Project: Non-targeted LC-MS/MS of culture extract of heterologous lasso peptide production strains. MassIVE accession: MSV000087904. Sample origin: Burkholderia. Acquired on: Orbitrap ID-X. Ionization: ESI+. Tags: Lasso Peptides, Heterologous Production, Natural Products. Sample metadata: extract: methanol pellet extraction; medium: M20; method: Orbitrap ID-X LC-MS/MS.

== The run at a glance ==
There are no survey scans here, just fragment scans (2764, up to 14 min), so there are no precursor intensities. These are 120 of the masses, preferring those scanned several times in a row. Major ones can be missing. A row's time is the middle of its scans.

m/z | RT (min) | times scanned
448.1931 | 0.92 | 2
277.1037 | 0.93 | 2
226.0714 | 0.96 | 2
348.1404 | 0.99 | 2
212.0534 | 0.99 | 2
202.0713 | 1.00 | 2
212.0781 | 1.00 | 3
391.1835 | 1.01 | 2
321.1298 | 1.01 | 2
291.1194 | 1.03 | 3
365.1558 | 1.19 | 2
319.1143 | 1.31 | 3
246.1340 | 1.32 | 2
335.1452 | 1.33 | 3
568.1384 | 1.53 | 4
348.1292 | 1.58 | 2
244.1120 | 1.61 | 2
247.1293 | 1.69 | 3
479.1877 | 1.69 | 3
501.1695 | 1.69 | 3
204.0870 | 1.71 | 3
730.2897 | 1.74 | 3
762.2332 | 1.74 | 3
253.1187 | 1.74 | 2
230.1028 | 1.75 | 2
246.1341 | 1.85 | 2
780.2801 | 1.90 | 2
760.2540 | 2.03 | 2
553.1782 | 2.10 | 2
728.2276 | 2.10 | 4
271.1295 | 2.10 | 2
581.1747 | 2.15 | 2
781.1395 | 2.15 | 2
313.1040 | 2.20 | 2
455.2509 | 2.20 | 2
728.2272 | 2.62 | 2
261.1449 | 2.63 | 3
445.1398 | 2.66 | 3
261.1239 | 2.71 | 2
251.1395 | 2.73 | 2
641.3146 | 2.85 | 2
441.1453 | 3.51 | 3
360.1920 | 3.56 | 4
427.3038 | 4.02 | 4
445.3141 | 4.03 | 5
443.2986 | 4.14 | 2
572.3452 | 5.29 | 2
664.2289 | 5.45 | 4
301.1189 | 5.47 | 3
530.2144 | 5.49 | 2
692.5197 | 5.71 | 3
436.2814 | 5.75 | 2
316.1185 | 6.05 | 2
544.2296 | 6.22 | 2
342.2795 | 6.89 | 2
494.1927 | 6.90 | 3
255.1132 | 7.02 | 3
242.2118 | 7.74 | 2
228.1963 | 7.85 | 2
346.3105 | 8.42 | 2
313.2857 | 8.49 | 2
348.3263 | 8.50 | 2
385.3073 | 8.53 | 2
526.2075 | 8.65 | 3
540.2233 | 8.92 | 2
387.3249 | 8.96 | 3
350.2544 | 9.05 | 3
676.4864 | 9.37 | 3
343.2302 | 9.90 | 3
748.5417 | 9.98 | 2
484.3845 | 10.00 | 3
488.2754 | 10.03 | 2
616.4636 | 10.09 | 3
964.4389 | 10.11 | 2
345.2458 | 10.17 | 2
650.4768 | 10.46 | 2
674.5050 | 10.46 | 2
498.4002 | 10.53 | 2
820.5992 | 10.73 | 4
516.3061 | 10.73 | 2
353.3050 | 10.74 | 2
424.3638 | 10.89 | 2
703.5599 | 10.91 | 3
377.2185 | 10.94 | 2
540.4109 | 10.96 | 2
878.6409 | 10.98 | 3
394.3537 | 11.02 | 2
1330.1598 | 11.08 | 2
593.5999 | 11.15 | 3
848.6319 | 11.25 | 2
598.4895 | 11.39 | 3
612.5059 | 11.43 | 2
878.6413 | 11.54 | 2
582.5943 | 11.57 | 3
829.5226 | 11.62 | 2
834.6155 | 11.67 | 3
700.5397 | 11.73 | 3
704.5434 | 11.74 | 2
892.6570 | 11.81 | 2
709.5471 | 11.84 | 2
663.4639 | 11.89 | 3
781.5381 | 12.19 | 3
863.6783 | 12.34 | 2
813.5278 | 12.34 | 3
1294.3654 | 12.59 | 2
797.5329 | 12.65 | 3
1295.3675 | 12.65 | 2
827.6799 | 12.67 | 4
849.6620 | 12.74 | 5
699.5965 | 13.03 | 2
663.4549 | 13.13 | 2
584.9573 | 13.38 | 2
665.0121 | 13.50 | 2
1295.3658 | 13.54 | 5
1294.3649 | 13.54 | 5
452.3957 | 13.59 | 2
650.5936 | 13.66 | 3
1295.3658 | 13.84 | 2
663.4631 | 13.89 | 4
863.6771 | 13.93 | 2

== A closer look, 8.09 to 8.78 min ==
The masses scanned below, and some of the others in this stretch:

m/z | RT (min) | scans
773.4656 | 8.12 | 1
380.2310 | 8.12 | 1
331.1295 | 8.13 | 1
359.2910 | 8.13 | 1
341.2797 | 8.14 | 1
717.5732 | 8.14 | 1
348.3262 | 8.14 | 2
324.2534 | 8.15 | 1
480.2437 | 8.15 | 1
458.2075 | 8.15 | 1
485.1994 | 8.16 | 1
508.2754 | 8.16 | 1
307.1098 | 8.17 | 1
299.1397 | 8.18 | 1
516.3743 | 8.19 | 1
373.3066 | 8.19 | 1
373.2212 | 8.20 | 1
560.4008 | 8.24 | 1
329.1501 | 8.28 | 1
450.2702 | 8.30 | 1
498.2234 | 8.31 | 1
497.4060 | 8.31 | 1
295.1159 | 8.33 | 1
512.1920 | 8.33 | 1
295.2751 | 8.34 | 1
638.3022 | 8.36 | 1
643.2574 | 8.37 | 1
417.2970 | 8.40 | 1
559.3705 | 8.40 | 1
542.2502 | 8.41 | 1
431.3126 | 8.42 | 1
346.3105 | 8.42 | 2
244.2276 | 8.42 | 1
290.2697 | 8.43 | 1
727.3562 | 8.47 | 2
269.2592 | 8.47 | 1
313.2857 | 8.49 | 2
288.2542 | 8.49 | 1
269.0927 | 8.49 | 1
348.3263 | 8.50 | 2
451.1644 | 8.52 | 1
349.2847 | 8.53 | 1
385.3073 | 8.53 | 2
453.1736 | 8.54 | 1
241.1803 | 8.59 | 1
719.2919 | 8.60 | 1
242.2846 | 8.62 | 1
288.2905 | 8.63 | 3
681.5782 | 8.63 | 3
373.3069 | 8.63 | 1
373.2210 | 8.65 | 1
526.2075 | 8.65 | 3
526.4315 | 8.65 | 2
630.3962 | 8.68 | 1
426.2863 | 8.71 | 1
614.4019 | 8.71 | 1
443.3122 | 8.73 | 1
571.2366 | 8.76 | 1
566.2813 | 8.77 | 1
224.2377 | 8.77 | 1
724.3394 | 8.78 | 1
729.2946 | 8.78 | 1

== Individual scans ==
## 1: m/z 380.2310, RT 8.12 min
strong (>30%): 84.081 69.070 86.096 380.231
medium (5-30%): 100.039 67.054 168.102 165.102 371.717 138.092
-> By mass alone: 165.102 C9H13N2O+, 138.092 C8H12NO+, 100.039 C4H6NO2+, 86.096 C5H12N+, 84.081 C5H10N+, 69.070 C5H9+, 67.054 C5H7+. Commonly read as 86.096 (leucine or isoleucine immonium), 84.081 (lysine or pipecolate immonium), though other structures fit. No formula scored well. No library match.

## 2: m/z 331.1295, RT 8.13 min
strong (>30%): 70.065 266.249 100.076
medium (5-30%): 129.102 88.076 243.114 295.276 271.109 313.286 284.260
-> Neutral losses: C2H4O2 to 271.109. By mass alone: 129.102 C6H13N2O+, 100.076 C5H10NO+, 88.076 C4H10NO+, 70.065 C4H8N+. Commonly read as 70.065 (proline immonium), though other structures fit. No formula scored well. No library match.

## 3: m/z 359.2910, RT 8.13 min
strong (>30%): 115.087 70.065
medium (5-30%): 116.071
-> Likely 3-hydroxytetradecanoyl ornithine, CCCCCCCCCCCC(O)CC(=O)NC(CCCN)C(=O)O or a close isomer (C19H38N2O4, [M+H]+). Confidence 0.83. Likely class: Carboxylic acids and derivatives.
Peak assignments: 116.071 C5H10NO2+; 115.087 C5H11N2O+; 70.065 C4H8N+

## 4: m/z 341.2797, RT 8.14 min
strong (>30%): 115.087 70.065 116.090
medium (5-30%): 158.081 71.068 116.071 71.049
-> Comes out with scan 3, and together they fit one molecule, C19H38N2O4, as [M+H]+ there and [M+H-H2O]+ here. So this ion is probably C19H37N2O3+.
Peak assignments: 158.081 C7H12NO3+; 116.071 C5H10NO2+; 115.087 C5H11N2O+; 71.049 C4H7O+; 70.065 C4H8N+

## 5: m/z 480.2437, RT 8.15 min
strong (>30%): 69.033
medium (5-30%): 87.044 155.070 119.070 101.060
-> Ion C21H38NO11+, likely [M+NH4]+ of C21H34O11; structure open. Confidence 0.99. Likely class: Carboxylic acids and derivatives.
Chance of each structure for C21H34O11 [M+NH4]+: 0.20 COC(=O)CC(C)OC(=O)CC(C)OC(=O)CC(C)OC(=O)CC(C)OC(=O)CC(C)O (in silico); 0.80 not listed
Peak assignments: 155.070 C8H11O3+; 119.070 C5H11O3+; 101.060 C5H9O2+; 87.044 C4H7O2+; 69.033 C4H5O+

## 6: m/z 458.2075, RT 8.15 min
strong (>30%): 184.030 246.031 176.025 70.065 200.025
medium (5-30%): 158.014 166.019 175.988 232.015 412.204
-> By mass alone: 70.065 C4H8N+. Commonly read as 70.065 (proline immonium), though other structures fit. No formula scored well. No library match.

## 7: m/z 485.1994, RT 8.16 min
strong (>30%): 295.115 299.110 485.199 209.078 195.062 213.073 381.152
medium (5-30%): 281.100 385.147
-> Comes out with scan 5, and the two masses fit one molecule, C21H34O11, as [M+NH4]+ there and [M+Na]+ here. The ion is then C21H34NaO11+.
Chance of each structure for C21H34O11 [M+Na]+: 0.23 COC(=O)CC(C)OC(=O)CC(C)OC(=O)CC(C)OC(=O)CC(C)OC(=O)CC(C)O (in silico); 0.77 not listed
Peak assignments: 485.199 precursor; 385.147 C16H26NaO9+; 381.152 C17H26NaO8+; 299.110 C12H20NaO7+; 295.115 C13H20NaO6+; 281.100 C12H18NaO6+; 213.073 C8H14NaO5+; 209.078 C9H14NaO4+; 195.062 C8H12NaO4+

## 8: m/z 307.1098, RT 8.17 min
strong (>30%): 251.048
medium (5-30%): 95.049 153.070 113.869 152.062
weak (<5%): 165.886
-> Ion C16H20O4P+, likely [M+H]+ of C16H19O4P; structure open. Confidence 0.96. Likely class: Organic phosphoric acids and derivatives.
Chance of each structure for C16H19O4P [M+H]+: 0.37 butyl diphenyl phosphate, CCCCOP(=O)(Oc1ccccc1)Oc1ccccc1; 0.06 butan-2-yl diphenyl phosphate, CCC(C)OP(=O)(Oc1ccccc1)Oc1ccccc1; 0.57 not listed
Peak assignments: 251.048 C12H12O4P+ loss of C4H8; 153.070 C12H9+; 95.049 C6H7O+

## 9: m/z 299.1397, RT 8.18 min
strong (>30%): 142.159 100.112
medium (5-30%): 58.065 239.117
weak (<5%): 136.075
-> By mass alone: 100.112 C6H14N+, 58.065 C3H8N+. No formula scored well. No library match.

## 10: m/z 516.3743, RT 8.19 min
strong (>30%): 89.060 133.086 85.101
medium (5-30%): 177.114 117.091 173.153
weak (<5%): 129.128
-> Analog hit: Polidocanol | CCCCCCCCCCCCOCCOCCOCCOCCOCCOCCOCCOCCOCCO | [M+NH4]+ | delta -84.0939 | -C6H12. Likely C24H50O10, observed as [M+NH4]+. The scaffold is a hypothesis.
Peak assignments: 173.153 C10H21O2+; 133.086 C6H13O3+; 129.128 C8H17O+; 117.091 C6H13O2+; 89.060 C4H9O2+; 85.101 C6H13+

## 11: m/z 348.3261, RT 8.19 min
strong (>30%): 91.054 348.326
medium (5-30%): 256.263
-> Ion formula C23H42NO+; adduct and structure open. Confidence 1.00.
Peak assignments: 348.326 precursor; 256.263 C16H34NO+ loss of C7H8; 91.054 C7H7+

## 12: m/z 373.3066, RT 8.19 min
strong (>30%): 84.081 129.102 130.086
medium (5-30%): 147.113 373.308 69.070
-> Ion C20H41N2O4+, likely [M+H]+ of C20H40N2O4; structure open. Confidence 1.00.
Chance of each structure for C20H40N2O4 [M+H]+: 0.12 3-hydroxytetradecanoyl lysine, CCCCCCCCCCCC(O)CC(=O)NC(CCCCN)C(=O)O (in silico); 0.88 not listed
Peak assignments: 373.308 precursor; 147.113 C6H15N2O2+; 130.086 C6H12NO2+; 129.102 C6H13N2O+; 84.081 C5H10N+; 69.070 C5H9+

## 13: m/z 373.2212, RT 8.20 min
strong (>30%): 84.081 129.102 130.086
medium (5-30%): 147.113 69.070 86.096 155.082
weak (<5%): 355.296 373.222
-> By mass alone: 147.113 C6H15N2O2+, 130.086 C6H12NO2+, 129.102 C6H13N2O+, 86.096 C5H12N+, 84.081 C5H10N+, 69.070 C5H9+. Commonly read as 84.081 (lysine or pipecolate immonium), though other structures fit. No formula scored well. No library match.

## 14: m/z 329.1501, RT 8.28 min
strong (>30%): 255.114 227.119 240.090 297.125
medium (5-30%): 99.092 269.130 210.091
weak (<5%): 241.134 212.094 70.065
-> Ion C18H21N2O4+, likely [M+H]+ of C18H20N2O4; structure open. Confidence 0.88.
Peak assignments: 297.125 C17H17N2O3+ loss of CH4O; 255.114 C15H15N2O2+ loss of C3H6O2; 241.134 C15H17N2O+ loss of C3H4O3; 240.090 C14H12N2O2+•; 227.119 C14H15N2O+; 210.091 C14H12NO+; 99.092 C5H11N2+; 70.065 C4H8N+

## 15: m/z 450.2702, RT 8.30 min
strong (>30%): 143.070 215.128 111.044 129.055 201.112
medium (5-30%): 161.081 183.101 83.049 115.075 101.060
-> Ion C21H40NO9+, likely [M+NH4]+ of C21H36O9; structure open. Confidence 0.98.
Peak assignments: 215.128 C11H19O4+; 201.112 C10H17O4+; 183.101 C10H15O3+; 161.081 C7H13O4+; 143.070 C7H11O3+; 129.055 C6H9O3+; 115.075 C6H11O2+; 111.044 C6H7O2+; 101.060 C5H9O2+; 83.049 C5H7O+

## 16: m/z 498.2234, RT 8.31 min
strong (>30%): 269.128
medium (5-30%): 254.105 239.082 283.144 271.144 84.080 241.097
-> By mass alone: 84.080 C5H10N+. Ranked ion formulas (unconfirmed): C26H32N3O7+, score 0.18. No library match.

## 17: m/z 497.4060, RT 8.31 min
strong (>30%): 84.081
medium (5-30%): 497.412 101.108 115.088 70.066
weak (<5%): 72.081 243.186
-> By mass alone: 101.108 C5H13N2+, 84.081 C5H10N+, 70.066 C4H8N+. Commonly read as 84.081 (lysine or pipecolate immonium), though other structures fit. Ranked ion formulas (unconfirmed): C27H53N4O4+, score 0.36. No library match.

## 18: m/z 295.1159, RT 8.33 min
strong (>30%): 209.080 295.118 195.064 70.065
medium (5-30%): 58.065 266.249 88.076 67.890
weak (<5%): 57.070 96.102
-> By mass alone: 88.076 C4H10NO+, 70.065 C4H8N+, 58.065 C3H8N+. Commonly read as 70.065 (proline immonium), though other structures fit. No formula scored well. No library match.

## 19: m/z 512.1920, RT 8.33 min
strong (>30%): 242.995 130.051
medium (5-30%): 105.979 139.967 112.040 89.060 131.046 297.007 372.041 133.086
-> By mass alone: 133.086 C6H13O3+, 112.040 C5H6NO2+, 89.060 C4H9O2+. Commonly read as 89.060 (polyethylene glycol unit), though other structures fit. No formula scored well. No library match.

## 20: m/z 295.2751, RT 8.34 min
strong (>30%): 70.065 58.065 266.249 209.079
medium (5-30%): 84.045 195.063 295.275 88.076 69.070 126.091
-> Ion C18H35N2O+, likely [M+H]+ of C18H34N2O; structure open. Confidence 0.72.
Chance of each structure for C18H34N2O [M+H]+: 0.05 CCCN(C(=O)C1CCC(C(C)(C)C)CC1)C1CCNC1; 0.05 Pseudodistomin E, CCCCC=CC=CCCCCCC1CC(O)C(N)CN1; 0.03 CCC1NC(CC(C)C)N(C2CCCCC2C(C)C)C1=O; 0.87 not listed
Peak assignments: 295.275 precursor; 266.249 C17H32NO+ loss of CH3N; 126.091 C7H12NO+; 88.076 C4H10NO+; 84.045 C4H6NO+; 70.065 C4H8N+; 69.070 C5H9+; 58.065 C3H8N+

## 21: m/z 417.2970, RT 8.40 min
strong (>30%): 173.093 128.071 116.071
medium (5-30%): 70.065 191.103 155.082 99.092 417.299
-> Ion C21H41N2O6+, likely [M+H]+ of C21H40N2O6; structure open. Confidence 1.00.
Peak assignments: 417.299 precursor; 191.103 C7H15N2O4+; 173.093 C7H13N2O3+; 155.082 C7H11N2O2+; 128.071 C6H10NO2+; 116.071 C5H10NO2+; 99.092 C5H11N2+; 70.065 C4H8N+

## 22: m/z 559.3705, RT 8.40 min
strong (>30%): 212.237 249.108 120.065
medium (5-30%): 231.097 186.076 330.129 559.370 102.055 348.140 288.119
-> Ion C27H51N4O8+, likely [M+H]+ of C27H50N4O8; structure open. Confidence 0.96. Likely class: Carboxylic acids and derivatives.
Peak assignments: 559.370 precursor; 348.140 C13H22N3O8+; 330.129 C13H20N3O7+; 288.119 C11H18N3O6+; 249.108 C9H17N2O6+; 231.097 C9H15N2O5+; 212.237 C14H30N+; 186.076 C8H12NO4+; 120.065 C4H10NO3+; 102.055 C4H8NO2+

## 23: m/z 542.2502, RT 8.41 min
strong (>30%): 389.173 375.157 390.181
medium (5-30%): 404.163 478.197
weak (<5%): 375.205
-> Ranked ion formulas (unconfirmed): C24H42NNaO9P+, score 0.23; C28H36N3O8+, score 0.10. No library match.

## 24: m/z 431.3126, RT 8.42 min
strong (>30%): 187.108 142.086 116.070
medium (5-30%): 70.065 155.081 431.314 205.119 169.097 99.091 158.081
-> Ion C22H43N2O6+, likely [M+H]+ of C22H42N2O6; structure open. Confidence 0.98. Likely class: Carboxylic acids and derivatives.
Peak assignments: 431.314 precursor; 205.119 C8H17N2O4+; 187.108 C8H15N2O3+; 169.097 C8H13N2O2+; 158.081 C7H12NO3+; 155.081 C7H11N2O2+; 142.086 C7H12NO2+; 116.070 C5H10NO2+; 99.091 C5H11N2+; 70.065 C4H8N+

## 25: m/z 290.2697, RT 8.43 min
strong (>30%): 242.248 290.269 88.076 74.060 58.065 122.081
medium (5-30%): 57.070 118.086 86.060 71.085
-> Ion formula C16H36NO3+; adduct and structure open. Confidence 0.99. Likely class: Organonitrogen compounds.
Peak assignments: 290.269 precursor; 242.248 C15H32NO+ loss of CH4O2; 122.081 C4H12NO3+; 118.086 C5H12NO2+; 88.076 C4H10NO+; 86.060 C4H8NO+; 74.060 C3H8NO+; 71.085 C5H11+; 58.065 C3H8N+; 57.070 C4H9+

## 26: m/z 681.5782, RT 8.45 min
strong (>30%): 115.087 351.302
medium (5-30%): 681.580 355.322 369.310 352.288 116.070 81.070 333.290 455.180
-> [M+H]+ of C40H76N2O6; a weak lead is CCCCCCCCCCCCCC(CC(=O)NC(CCCN)C(=O)O)OC(=O)CC(O)CCCCCCCC1CC1CCCCCC or something close to it. Confidence 0.52. Likely class: Carboxylic acids and derivatives.
Chance of each structure for C40H76N2O6 [M+H]+: 0.17 CCCCCCCCCCCCCC(CC(=O)NC(CCCN)C(=O)O)OC(=O)CC(O)CCCCCCCC1CC1CCCCCC; 0.17 CCCCCCCCCCCCCC(CC(=O)NC(CCCN)C(=O)O)OC(=O)C(O)CCCCCCCCC1CC1CCCCCC; 0.66 not listed
Peak assignments: 681.580 precursor; 369.310 C21H41N2O3+; 355.322 C22H43O3+; 352.288 C24H36N2+•; 351.302 C21H39N2O2+; 333.290 C21H37N2O+; 116.070 C5H10NO2+; 115.087 C5H11N2O+; 81.070 C6H9+

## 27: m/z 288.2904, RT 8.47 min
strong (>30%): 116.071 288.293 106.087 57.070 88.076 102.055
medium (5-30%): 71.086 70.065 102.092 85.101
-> By mass alone: 106.087 C4H12NO2+, 102.092 C5H12NO+, 88.076 C4H10NO+, 85.101 C6H13+, 71.086 C5H11+, 70.065 C4H8N+, 57.070 C4H9+. Commonly read as 70.065 (proline immonium), though other structures fit. No formula scored well. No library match.

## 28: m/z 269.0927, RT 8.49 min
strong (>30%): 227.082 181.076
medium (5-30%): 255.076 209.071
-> Ion C15H13N2O3+, likely [M+H]+ of C15H12N2O3; structure open. Confidence 0.99. Likely class: Harmala alkaloids.
Chance of each structure for C15H12N2O3 [M+H]+: 0.25 COC(=O)c1cc2c([nH]c3ccccc32)c(C(C)=O)n1; 0.05 COC(=O)c1cc2c([nH]c3ccccc32)c(C=CO)n1 (in silico); 0.05 COC(=O)c1nc(C=O)c2[nH]c3ccccc3c2c1C; 0.65 not listed
Peak assignments: 255.076 C14H11N2O3+ loss of CH2; 227.082 C13H11N2O2+ loss of C2H2O; 209.071 C13H9N2O+ loss of C2H4O2; 181.076 C12H9N2+ loss of C3H4O3

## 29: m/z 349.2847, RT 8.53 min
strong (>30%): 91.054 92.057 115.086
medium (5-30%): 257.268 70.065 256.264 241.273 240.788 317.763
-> Ranked ion formulas (unconfirmed): C21H37N2O2+, score 0.66. The first would be C21H36N2O2 as [M+H]+. If C21H37N2O2+: fragments: 256.264 C16H34NO+, 115.086 C5H11N2O+, 91.054 C7H7+, 70.065 C4H8N+. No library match.

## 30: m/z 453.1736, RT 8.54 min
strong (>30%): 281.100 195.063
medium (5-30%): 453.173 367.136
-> [M+Na]+ of C20H30O10; a weak lead is CC1CC(=O)OC(C)CC(=O)OC(C)CC(=O)OC(C)CC(=O)OC(C)CC(=O)O1 or something close to it. Confidence 0.51. Likely class: Carboxylic acids and derivatives.
Chance of each structure for C20H30O10 [M+Na]+: 0.32 CC1CC(=O)OC(C)CC(=O)OC(C)CC(=O)OC(C)CC(=O)OC(C)CC(=O)O1; 0.04 CCC1OC(=O)C(CC)OC(=O)C(CC)OC(=O)C(CC)OC(=O)C(CC)OC1=O; 0.64 not listed
Peak assignments: 453.173 precursor; 367.136 C16H24NaO8+ loss of C4H6O2; 281.100 C12H18NaO6+; 195.063 C8H12NaO4+

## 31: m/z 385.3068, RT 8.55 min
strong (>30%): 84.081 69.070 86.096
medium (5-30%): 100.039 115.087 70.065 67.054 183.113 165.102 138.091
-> Tentative composition C21H41N2O4+. Confidence 0.81.
Peak assignments: 183.113 C9H15N2O2+; 165.102 C9H13N2O+; 138.091 C8H12NO+; 115.087 C5H11N2O+; 100.039 C4H6NO2+; 86.096 C5H12N+; 84.081 C5H10N+; 70.065 C4H8N+; 69.070 C5H9+; 67.054 C5H7+

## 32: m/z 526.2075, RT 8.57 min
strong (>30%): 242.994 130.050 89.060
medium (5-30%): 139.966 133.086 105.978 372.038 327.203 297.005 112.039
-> By mass alone: 133.086 C6H13O3+, 130.050 C5H8NO3+, 112.039 C5H6NO2+, 89.060 C4H9O2+. Commonly read as 133.086 (polyethylene glycol unit), 89.060 (polyethylene glycol unit), though other structures fit. No formula scored well. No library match.

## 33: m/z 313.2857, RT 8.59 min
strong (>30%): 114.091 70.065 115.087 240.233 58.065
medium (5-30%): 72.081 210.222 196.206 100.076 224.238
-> Tentative composition C18H37N2O2+. Another ion of the same compound would help confirm this. Confidence 0.71.
Peak assignments: 240.233 C15H30NO+ loss of C3H7NO; 224.238 C15H30N+ loss of C3H7NO2; 210.222 C14H28N+; 196.206 C13H26N+; 115.087 C5H11N2O+; 114.091 C6H12NO+; 100.076 C5H10NO+; 72.081 C4H10N+; 70.065 C4H8N+; 58.065 C3H8N+

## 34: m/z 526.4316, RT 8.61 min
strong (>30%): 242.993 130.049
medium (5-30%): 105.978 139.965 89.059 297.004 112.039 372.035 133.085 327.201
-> Tentative composition C27H60NO8+. This scan alone may not settle the call.

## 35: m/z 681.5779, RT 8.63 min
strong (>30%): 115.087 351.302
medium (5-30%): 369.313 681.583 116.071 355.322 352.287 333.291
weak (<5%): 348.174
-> [M+H]+ of C40H76N2O6; a weak lead is CCCCCCCCCCCCCC(CC(=O)NC(CCCN)C(=O)O)OC(=O)CC(O)CCCCCCCC1CC1CCCCCC or something close to it. Confidence 0.52.
Chance of each structure for C40H76N2O6 [M+H]+: 0.17 CCCCCCCCCCCCCC(CC(=O)NC(CCCN)C(=O)O)OC(=O)CC(O)CCCCCCCC1CC1CCCCCC; 0.17 CCCCCCCCCCCCCC(CC(=O)NC(CCCN)C(=O)O)OC(=O)C(O)CCCCCCCCC1CC1CCCCCC; 0.66 not listed
Peak assignments: 681.583 precursor; 369.313 C21H41N2O3+; 355.322 C22H43O3+; 352.287 C24H36N2+•; 333.291 C21H37N2O+; 116.071 C5H10NO2+; 115.087 C5H11N2O+

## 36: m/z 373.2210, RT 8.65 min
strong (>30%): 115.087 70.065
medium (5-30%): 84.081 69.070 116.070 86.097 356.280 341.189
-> By mass alone: 116.070 C5H10NO2+, 115.087 C5H11N2O+, 86.097 C5H12N+, 84.081 C5H10N+, 70.065 C4H8N+, 69.070 C5H9+. Commonly read as 84.081 (lysine or pipecolate immonium), 70.065 (proline immonium), though other structures fit. No formula scored well. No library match.

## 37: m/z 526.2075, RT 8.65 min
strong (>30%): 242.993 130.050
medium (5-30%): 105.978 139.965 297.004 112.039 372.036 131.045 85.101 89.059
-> By mass alone: 130.050 C5H8NO3+, 112.039 C5H6NO2+, 89.059 C4H9O2+, 85.101 C6H13+. No formula scored well. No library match.

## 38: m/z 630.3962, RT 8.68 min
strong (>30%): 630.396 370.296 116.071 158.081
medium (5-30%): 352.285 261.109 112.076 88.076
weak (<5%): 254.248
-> By mass alone: 158.081 C7H12NO3+, 116.071 C5H10NO2+, 112.076 C6H10NO+, 88.076 C4H10NO+. Ranked ion formulas (unconfirmed): C31H56N3O10+, score 0.09. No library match.

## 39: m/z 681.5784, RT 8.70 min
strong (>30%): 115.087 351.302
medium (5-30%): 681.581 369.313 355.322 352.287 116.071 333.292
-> [M+H]+ of C40H76N2O6; a weak lead is CCCCCCCCCCCCCC(CC(=O)NC(CCCN)C(=O)O)OC(=O)CC(O)CCCCCCCC1CC1CCCCCC or something close to it. Confidence 0.52. Likely class: Carboxylic acids and derivatives.
Chance of each structure for C40H76N2O6 [M+H]+: 0.18 CCCCCCCCCCCCCC(CC(=O)NC(CCCN)C(=O)O)OC(=O)CC(O)CCCCCCCC1CC1CCCCCC; 0.18 CCCCCCCCCCCCCC(CC(=O)NC(CCCN)C(=O)O)OC(=O)C(O)CCCCCCCCC1CC1CCCCCC; 0.64 not listed
Peak assignments: 681.581 precursor; 369.313 C21H41N2O3+; 355.322 C22H43O3+; 352.287 C24H36N2+•; 351.302 C21H39N2O2+; 116.071 C5H10NO2+; 115.087 C5H11N2O+

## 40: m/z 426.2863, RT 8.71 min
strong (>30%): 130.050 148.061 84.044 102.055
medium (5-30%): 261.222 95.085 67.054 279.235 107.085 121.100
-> Ion C23H40NO6+, likely [M+H]+ of C23H39NO6; structure open. Confidence 0.85. Likely class: Carboxylic acids and derivatives.
Peak assignments: 261.222 C18H29O+; 148.061 C5H10NO4+; 130.050 C5H8NO3+; 121.100 C9H13+; 107.085 C8H11+; 102.055 C4H8NO2+; 95.085 C7H11+; 84.044 C4H6NO+; 67.054 C5H7+

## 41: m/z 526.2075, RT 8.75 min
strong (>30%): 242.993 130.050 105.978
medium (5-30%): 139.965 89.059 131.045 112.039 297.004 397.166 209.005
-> By mass alone: 130.050 C5H8NO3+, 112.039 C5H6NO2+, 89.059 C4H9O2+. Commonly read as 89.059 (polyethylene glycol unit), though other structures fit. No formula scored well. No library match.

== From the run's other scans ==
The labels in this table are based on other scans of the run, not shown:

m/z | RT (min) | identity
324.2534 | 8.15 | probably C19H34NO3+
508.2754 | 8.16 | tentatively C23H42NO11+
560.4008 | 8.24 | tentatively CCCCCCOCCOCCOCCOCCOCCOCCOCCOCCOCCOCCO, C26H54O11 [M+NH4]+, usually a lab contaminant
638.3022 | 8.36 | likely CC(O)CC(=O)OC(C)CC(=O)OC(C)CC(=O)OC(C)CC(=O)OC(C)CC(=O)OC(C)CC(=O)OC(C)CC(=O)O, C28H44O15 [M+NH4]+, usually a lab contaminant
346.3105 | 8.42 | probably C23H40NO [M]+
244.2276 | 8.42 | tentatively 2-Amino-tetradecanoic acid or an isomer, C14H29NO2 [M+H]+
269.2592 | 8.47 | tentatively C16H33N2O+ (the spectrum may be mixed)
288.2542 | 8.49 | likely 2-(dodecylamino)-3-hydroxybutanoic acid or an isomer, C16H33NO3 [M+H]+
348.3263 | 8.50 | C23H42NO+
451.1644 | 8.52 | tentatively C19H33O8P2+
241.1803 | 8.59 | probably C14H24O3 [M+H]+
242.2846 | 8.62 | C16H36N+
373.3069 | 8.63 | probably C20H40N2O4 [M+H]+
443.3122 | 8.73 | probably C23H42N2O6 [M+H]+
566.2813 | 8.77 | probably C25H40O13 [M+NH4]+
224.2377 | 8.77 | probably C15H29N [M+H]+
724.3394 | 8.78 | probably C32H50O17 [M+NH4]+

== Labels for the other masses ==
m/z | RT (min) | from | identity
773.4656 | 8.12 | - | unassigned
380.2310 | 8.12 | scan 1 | unassigned
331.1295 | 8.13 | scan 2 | unassigned
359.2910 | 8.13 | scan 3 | likely 3-hydroxytetradecanoyl ornithine or an isomer, C19H38N2O4 [M+H]+
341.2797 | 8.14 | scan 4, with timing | probably [M+H-H2O]+ of the molecule that gives 359.2910 (likely 3-hydroxytetradecanoyl ornithine or an isomer)
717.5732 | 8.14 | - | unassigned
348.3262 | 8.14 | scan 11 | C23H42NO+
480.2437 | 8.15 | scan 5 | probably C21H34O11 [M+NH4]+
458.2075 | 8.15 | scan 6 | unassigned
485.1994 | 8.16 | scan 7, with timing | probably [M+Na]+ of the molecule that gives 480.2437 (C21H34O11)
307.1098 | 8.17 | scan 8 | probably C16H19O4P [M+H]+
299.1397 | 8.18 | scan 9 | unassigned
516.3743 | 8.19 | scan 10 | probably C24H50O10 [M+NH4]+
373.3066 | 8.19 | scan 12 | probably C20H40N2O4 [M+H]+
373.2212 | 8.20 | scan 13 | unassigned
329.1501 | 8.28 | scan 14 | probably C18H20N2O4 [M+H]+
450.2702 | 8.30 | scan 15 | probably C21H36O9 [M+NH4]+
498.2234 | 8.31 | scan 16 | unassigned
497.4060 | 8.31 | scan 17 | unassigned
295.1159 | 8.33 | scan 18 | unassigned
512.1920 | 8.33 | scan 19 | unassigned
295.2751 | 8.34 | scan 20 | probably C18H34N2O [M+H]+
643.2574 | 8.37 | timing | probably [M+Na]+ of the molecule that gives 638.3022 (C28H44O15), usually a lab contaminant
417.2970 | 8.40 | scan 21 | probably C21H40N2O6 [M+H]+
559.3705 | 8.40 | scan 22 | probably C27H50N4O8 [M+H]+
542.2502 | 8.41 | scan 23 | unassigned
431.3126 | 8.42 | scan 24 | probably C22H42N2O6 [M+H]+
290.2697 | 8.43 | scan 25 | C16H36NO3+
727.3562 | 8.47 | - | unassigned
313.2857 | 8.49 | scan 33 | tentatively C18H37N2O2+
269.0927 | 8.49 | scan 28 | probably C15H12N2O3 [M+H]+
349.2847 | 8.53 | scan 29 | unassigned
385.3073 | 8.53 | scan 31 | tentatively C21H41N2O4+
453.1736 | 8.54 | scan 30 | tentatively CC1CC(=O)OC(C)CC(=O)OC(C)CC(=O)OC(C)CC(=O)OC(C)CC(=O)O1 or an isomer, C20H30O10 [M+Na]+, usually a lab contaminant
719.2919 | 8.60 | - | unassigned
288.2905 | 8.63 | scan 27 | unassigned
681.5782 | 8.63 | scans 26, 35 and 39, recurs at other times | tentatively CCCCCCCCCCCCCC(CC(=O)NC(CCCN)C(=O)O)OC(=O)CC(O)CCCCCCCC1CC1CCCCCC or an isomer, C40H76N2O6 [M+H]+ (perhaps background, or a peak's tail)
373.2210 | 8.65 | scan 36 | unassigned
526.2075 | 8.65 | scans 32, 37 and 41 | unassigned
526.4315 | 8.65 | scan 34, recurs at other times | tentatively C27H60NO8+ (perhaps background, or a peak's tail)
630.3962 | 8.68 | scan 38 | unassigned
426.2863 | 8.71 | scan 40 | probably C23H39NO6 [M+H]+
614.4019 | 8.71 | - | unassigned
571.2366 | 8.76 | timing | probably [M+Na]+ of the molecule that gives 566.2813 (C25H40O13)
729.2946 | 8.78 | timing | probably [M+Na]+ of the molecule that gives 724.3394 (C32H50O17)

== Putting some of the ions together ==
- At 8.13 min, 2 masses probably come from one molecule, likely 3-hydroxytetradecanoyl ornithine or an isomer (C19H38N2O4): 359.2910 [M+H]+ and 341.2797 [M+H-H2O]+.
- At 8.15 min, 2 masses probably come from one molecule, C21H34O11: 480.2437 [M+NH4]+ and 485.1994 [M+Na]+.
- At 8.36 min, 2 masses probably come from one molecule, likely CC(O)CC(=O)OC(C)CC(=O)OC(C)CC(=O)OC(C)CC(=O)OC(C)CC(=O)OC(C)CC(=O)OC(C)CC(=O)O (C28H44O15), usually a lab contaminant: 638.3022 [M+NH4]+ and 643.2574 [M+Na]+.
- At 8.77 min, 2 masses probably come from one molecule, C25H40O13: 566.2813 [M+NH4]+ and 571.2366 [M+Na]+.
- At 8.78 min, 2 masses probably come from one molecule, C32H50O17: 724.3394 [M+NH4]+ and 729.2946 [M+Na]+.